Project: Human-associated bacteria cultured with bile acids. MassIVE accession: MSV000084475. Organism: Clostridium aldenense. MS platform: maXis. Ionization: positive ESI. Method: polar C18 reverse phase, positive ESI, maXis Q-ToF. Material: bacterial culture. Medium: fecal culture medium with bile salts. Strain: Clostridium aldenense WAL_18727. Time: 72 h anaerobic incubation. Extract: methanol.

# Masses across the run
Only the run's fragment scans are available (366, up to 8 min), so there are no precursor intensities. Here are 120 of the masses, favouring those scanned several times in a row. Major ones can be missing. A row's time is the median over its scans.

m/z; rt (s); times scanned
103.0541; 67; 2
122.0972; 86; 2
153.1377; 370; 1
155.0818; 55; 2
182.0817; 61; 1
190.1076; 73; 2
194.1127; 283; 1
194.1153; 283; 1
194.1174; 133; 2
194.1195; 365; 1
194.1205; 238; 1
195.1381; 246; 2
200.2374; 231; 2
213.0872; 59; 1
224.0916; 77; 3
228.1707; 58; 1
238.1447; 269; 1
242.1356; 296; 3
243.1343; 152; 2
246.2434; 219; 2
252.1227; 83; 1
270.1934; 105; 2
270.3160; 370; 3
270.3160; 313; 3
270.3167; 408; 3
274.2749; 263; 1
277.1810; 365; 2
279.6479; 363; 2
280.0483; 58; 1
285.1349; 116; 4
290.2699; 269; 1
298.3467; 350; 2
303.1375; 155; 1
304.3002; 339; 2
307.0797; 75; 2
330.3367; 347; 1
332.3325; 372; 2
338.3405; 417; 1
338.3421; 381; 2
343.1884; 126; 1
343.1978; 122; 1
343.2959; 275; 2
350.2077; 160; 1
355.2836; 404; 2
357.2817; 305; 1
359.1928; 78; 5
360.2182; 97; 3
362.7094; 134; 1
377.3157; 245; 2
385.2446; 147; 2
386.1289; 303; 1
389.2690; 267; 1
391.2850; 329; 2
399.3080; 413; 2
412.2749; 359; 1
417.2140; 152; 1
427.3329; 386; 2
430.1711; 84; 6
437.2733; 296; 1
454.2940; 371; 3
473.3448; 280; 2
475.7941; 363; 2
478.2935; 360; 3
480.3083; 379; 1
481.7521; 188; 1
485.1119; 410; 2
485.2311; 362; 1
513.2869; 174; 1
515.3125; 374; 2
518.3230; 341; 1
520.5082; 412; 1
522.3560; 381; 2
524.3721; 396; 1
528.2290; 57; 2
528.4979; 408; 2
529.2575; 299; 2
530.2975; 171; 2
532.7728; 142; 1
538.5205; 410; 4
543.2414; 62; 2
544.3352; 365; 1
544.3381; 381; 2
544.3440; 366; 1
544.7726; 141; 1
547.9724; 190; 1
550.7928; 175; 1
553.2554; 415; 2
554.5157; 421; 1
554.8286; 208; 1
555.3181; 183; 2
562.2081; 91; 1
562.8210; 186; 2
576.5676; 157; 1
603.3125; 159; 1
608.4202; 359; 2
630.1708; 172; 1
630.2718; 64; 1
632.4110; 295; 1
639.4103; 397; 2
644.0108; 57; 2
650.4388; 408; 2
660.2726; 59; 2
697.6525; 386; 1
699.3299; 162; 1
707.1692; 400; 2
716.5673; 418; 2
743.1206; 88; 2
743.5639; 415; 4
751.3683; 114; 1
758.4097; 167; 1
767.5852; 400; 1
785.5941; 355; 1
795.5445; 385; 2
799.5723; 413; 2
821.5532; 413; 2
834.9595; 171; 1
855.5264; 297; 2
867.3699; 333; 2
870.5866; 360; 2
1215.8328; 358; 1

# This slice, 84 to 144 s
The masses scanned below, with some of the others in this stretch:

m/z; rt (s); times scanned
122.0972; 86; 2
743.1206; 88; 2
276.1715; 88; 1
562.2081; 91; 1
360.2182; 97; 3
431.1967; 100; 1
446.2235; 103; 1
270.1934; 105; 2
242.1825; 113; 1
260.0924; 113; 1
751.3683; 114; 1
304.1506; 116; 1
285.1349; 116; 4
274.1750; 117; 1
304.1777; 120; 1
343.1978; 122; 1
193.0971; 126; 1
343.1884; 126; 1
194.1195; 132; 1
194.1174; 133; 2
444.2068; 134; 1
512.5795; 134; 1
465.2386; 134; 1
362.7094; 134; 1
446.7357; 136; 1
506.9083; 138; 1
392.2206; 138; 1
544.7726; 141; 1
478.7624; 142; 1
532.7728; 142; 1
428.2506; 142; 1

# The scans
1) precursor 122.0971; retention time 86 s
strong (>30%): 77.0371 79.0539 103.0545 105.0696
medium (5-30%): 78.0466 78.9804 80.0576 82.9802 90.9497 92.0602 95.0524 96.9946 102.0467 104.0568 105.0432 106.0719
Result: Neutral losses: NH3 to 105.0696. By mass alone: 105.0696 C8H9+, 79.0539 C6H7+. Formula: undetermined. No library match.

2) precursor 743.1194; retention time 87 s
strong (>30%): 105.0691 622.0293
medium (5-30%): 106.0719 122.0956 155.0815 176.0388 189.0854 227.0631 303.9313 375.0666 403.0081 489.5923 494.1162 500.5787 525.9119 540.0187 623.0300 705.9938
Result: By mass alone: 122.0956 C8H12N+, 105.0691 C8H9+. Formula: undetermined. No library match.

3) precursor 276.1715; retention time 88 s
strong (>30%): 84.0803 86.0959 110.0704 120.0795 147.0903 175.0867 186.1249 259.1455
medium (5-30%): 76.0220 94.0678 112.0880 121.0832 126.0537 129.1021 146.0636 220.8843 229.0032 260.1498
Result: Best ion formula, uncertain: C15H22N3O2+.

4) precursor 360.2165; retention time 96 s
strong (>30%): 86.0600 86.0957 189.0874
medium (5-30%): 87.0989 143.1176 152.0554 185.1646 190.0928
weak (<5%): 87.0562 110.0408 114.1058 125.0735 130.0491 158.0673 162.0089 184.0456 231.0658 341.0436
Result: Best ion formula, uncertain: C21H30NO4+. This scan alone may not settle the call. Some main peaks are unassigned, so the spectrum may be mixed.

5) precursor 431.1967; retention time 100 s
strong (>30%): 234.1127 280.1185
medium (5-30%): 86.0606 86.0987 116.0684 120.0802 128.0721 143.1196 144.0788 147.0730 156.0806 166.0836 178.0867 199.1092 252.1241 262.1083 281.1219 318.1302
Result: By mass alone: 156.0806 C11H10N+, 120.0802 C8H10N+, 86.0606 C4H8NO+. Formula: undetermined. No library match.

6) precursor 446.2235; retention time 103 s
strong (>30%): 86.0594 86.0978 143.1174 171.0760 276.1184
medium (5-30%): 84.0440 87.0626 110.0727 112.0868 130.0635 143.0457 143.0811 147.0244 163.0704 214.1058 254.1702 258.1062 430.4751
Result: C18H32N5O8+; most likely C18H31N5O8 as [M+H]+. No structure assigned. This scan alone may not settle the call. Estimated probability 0.87.
Peak assignments: 84.0440 C4H6NO+; 86.0594 C4H8NO+; 112.0868 C5H10N3+; 143.0457 C5H7N2O3+; 143.0811 C6H11N2O2+; 143.1174 C7H15N2O+; 163.0704 C5H11N2O4+; 171.0760 C7H11N2O3+; 214.1058 C8H14N4O3+•; 254.1702 C9H24N3O5+; 276.1184 C10H18N3O6+

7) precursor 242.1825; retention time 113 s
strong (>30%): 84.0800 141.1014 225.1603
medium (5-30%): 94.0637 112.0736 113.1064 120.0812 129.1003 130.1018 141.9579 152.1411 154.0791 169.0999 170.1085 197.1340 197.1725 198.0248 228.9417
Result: Formula: undetermined. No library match.

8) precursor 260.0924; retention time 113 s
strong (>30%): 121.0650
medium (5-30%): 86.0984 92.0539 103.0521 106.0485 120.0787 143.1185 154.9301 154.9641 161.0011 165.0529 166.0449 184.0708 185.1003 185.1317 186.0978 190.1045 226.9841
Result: Best ion formula, uncertain: C14H14NO4+. Estimated probability 0.64.
Peak assignments: 121.0650 C8H9O+

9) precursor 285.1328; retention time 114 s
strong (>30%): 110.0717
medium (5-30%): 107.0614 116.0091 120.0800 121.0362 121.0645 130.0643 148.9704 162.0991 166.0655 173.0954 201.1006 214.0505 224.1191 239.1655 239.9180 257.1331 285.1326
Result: C15H17N4O2+; most likely C15H16N4O2 as [M+H]+. No structure assigned. This scan alone may not settle the call. Estimated probability 0.74.
Peak assignments: 110.0717 C5H8N3+; 120.0800 C8H10N+; 121.0645 C8H9O+; 130.0643 C9H8N+; 166.0655 C12H8N+; 173.0954 C12H13O+; 224.1191 C14H14N3+; 285.1326 C15H17N4O2+ (precursor)
Chance of each structure for C15H16N4O2 [M+H]+: CYCLO(-HIS-PHE), O=C1NC(Cc2cnc[nH]2)C(=O)NC1Cc1ccccc1: 29%; other: 71%

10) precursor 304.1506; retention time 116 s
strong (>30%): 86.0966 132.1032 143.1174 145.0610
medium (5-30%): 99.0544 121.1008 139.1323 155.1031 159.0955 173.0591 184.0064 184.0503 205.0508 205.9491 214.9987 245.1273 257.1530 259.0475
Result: Best ion formula, uncertain: C12H22N3O6+. Estimated probability 0.55.
Peak assignments: 86.0966 C5H12N+; 99.0544 C4H7N2O+; 121.1008 C9H13+; 143.1174 C7H15N2O+; 145.0610 C5H9N2O3+; 173.0591 C11H9O2+
Chance of each structure for C12H21N3O6 [M+H]+: Gly-Asp-Leu, CC(C)CC(NC(=O)C(CC(=O)O)NC(=O)CN)C(=O)O: 15%; Asp-Gly-Leu, CC(C)CC(NC(=O)CNC(=O)C(N)CC(=O)O)C(=O)O: 11%; Asp-Gly-Ile, CCC(C)C(NC(=O)CNC(=O)C(N)CC(=O)O)C(=O)O: 8%; other: 66%

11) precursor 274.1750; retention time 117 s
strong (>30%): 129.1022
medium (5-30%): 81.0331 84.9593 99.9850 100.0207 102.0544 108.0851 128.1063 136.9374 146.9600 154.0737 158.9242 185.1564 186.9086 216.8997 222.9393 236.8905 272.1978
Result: Best ion formula, uncertain: C12H24N3O4+. This scan alone may not settle the call. Some main peaks are unassigned, so the spectrum may be mixed.

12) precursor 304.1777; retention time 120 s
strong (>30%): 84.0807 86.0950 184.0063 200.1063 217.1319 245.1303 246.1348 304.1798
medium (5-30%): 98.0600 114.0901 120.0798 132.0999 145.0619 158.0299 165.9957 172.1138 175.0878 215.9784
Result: Best ion formula, uncertain: C15H22N5O2+.

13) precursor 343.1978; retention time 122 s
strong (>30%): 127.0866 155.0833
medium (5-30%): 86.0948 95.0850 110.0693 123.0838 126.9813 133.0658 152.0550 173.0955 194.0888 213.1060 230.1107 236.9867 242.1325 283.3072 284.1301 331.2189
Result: Best ion formula, uncertain: C15H27N4O5+. Some main peaks are unassigned, so the spectrum may be mixed.

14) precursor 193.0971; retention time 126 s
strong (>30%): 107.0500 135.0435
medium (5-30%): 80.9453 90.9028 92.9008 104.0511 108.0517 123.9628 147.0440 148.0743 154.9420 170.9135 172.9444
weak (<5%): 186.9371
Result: C10H13N2O2+; most likely C10H12N2O2 as [M+H]+. No structure assigned. Estimated probability 0.73.
Peak assignments: 107.0500 C7H7O+; 135.0435 C8H7O2+; 147.0440 C9H7O2+

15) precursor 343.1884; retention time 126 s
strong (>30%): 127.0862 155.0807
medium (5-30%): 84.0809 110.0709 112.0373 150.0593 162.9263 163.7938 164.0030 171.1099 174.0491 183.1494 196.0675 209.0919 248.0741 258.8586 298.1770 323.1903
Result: By mass alone: 110.0709 C5H8N3+, 84.0809 C5H10N+. Formula: undetermined. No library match.

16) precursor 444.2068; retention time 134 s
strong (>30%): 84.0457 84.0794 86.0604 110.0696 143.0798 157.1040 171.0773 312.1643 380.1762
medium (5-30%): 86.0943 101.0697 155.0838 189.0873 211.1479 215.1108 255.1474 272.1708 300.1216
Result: Neutral losses: C5H8O4 to 312.1643. By mass alone: 86.0604 C4H8NO+. Formula: undetermined. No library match.

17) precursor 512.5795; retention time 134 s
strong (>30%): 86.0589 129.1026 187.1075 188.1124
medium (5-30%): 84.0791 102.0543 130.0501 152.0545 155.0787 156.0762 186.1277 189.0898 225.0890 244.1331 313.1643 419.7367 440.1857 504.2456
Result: By mass alone: 156.0762 C6H10N3O2+, 130.0501 C5H8NO3+, 129.1026 C6H13N2O+, 102.0543 C4H8NO2+. Formula: undetermined. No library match.

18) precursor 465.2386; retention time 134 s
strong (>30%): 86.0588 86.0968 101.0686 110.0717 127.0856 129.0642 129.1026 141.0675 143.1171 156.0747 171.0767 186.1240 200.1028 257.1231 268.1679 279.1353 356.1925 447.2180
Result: By mass alone: 129.1026 C6H13N2O+, 86.0968 C5H12N+. Possible markers: 86.0968 (leucine or isoleucine immonium). Formula: undetermined. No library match.

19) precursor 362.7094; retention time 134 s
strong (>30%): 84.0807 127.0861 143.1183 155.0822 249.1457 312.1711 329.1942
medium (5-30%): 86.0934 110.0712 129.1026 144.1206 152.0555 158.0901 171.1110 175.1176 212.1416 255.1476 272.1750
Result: By mass alone: 143.1183 C7H15N2O+, 129.1026 C6H13N2O+, 84.0807 C5H10N+. Possible markers: 84.0807 (lysine or pipecolate immonium). Formula: undetermined. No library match.

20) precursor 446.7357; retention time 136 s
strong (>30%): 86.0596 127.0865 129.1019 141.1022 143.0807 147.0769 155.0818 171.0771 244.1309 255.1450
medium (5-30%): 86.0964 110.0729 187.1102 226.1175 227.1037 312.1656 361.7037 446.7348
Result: By mass alone: 143.0807 C6H11N2O2+, 86.0964 C5H12N+, 86.0596 C4H8NO+. Possible markers: 86.0964 (leucine or isoleucine immonium). Formula: undetermined. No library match.

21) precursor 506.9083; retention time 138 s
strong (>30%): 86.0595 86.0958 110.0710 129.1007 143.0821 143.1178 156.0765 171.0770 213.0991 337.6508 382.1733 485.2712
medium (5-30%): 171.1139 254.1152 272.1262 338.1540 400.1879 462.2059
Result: By mass alone: 156.0765 C6H10N3O2+, 110.0710 C5H8N3+, 86.0958 C5H12N+, 86.0595 C4H8NO+. Possible markers: 110.0710 (histidine immonium), 86.0958 (leucine or isoleucine immonium). Formula: undetermined. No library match.

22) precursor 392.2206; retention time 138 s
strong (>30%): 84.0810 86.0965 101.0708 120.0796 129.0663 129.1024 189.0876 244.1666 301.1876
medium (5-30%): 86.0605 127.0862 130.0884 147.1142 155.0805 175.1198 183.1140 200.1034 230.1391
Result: By mass alone: 129.1024 C6H13N2O+, 101.0708 C4H9N2O+, 86.0965 C5H12N+, 86.0605 C4H8NO+, 84.0810 C5H10N+. Possible markers: 86.0965 (leucine or isoleucine immonium), 84.0810 (lysine or pipecolate immonium). Formula: undetermined. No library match.

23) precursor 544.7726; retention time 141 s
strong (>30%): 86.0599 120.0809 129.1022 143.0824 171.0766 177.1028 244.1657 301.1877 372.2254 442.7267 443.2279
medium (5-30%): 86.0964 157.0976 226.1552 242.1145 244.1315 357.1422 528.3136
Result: By mass alone: 120.0809 C8H10N+, 86.0964 C5H12N+, 86.0599 C4H8NO+. Possible markers: 120.0809 (phenylalanine immonium), 86.0964 (leucine or isoleucine immonium). Formula: undetermined. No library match.

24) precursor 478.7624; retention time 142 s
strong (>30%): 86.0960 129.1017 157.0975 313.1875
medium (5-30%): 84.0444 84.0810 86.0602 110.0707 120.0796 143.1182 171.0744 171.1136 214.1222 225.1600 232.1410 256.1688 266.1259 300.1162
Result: By mass alone: 143.1182 C7H15N2O+, 110.0707 C5H8N3+, 86.0960 C5H12N+, 86.0602 C4H8NO+, 84.0810 C5H10N+, 84.0444 C4H6NO+. Possible markers: 110.0707 (histidine immonium), 86.0960 (leucine or isoleucine immonium). Formula: undetermined. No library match.

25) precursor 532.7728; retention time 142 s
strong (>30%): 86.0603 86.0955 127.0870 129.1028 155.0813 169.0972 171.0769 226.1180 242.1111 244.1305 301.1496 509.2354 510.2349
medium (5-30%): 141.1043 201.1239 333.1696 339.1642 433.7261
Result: By mass alone: 129.1028 C6H13N2O+, 127.0870 C6H11N2O+, 86.0955 C5H12N+, 86.0603 C4H8NO+. Possible markers: 86.0955 (leucine or isoleucine immonium). Formula: undetermined. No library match.

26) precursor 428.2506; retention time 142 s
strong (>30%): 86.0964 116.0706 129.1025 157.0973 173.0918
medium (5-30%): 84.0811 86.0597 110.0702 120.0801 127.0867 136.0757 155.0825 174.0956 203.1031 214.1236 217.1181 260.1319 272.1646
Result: C19H34N5O6+; most likely C19H33N5O6 as [M+H]+. No structure assigned. Estimated probability 0.80.
Peak assignments: 84.0811 C5H10N+; 86.0597 C4H8NO+; 86.0964 C5H12N+; 116.0706 C5H10NO2+; 120.0801 C8H10N+; 127.0867 C6H11N2O+; 129.1025 C6H13N2O+; 136.0757 C8H10NO+; 157.0973 C7H13N2O2+; 173.0918 C7H13N2O3+; 203.1031 C8H15N2O4+; 214.1236 C14H16NO+; 217.1181 C9H17N2O4+; 272.1646 C17H22NO2+
Chance of each structure for C19H33N5O6 [M+H]+: CC(C)C(NC(=O)CN)C(=O)NC(C(=O)NCC(=O)N1CCCC1C(=O)O)C(C)C (in silico): 10%; other: 90%

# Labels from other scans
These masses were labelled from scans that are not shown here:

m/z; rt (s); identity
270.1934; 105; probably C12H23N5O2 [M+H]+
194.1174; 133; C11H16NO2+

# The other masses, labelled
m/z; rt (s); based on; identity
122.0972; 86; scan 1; no label
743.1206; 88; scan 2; no label
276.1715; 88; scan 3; tentatively C15H22N3O2+
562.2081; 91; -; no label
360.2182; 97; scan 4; tentatively C21H30NO4+ (the spectrum may be mixed)
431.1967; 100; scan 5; no label
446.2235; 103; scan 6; probably C18H31N5O8 [M+H]+
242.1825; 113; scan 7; no label
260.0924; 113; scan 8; tentatively C14H14NO4+
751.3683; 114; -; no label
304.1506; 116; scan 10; tentatively C12H22N3O6+
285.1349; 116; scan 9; probably C15H16N4O2 [M+H]+
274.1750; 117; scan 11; tentatively C12H24N3O4+ (the spectrum may be mixed)
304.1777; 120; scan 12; tentatively C15H22N5O2+
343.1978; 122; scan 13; tentatively C15H27N4O5+ (the spectrum may be mixed)
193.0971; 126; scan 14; probably C10H12N2O2 [M+H]+
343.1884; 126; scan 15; no label
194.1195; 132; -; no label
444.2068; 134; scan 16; no label
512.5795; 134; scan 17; no label
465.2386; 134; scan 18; no label
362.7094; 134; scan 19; no label
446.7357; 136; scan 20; no label
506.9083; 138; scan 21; no label
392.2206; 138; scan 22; no label
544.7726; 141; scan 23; no label
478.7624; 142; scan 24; no label
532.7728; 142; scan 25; no label
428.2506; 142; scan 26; probably C19H33N5O6 [M+H]+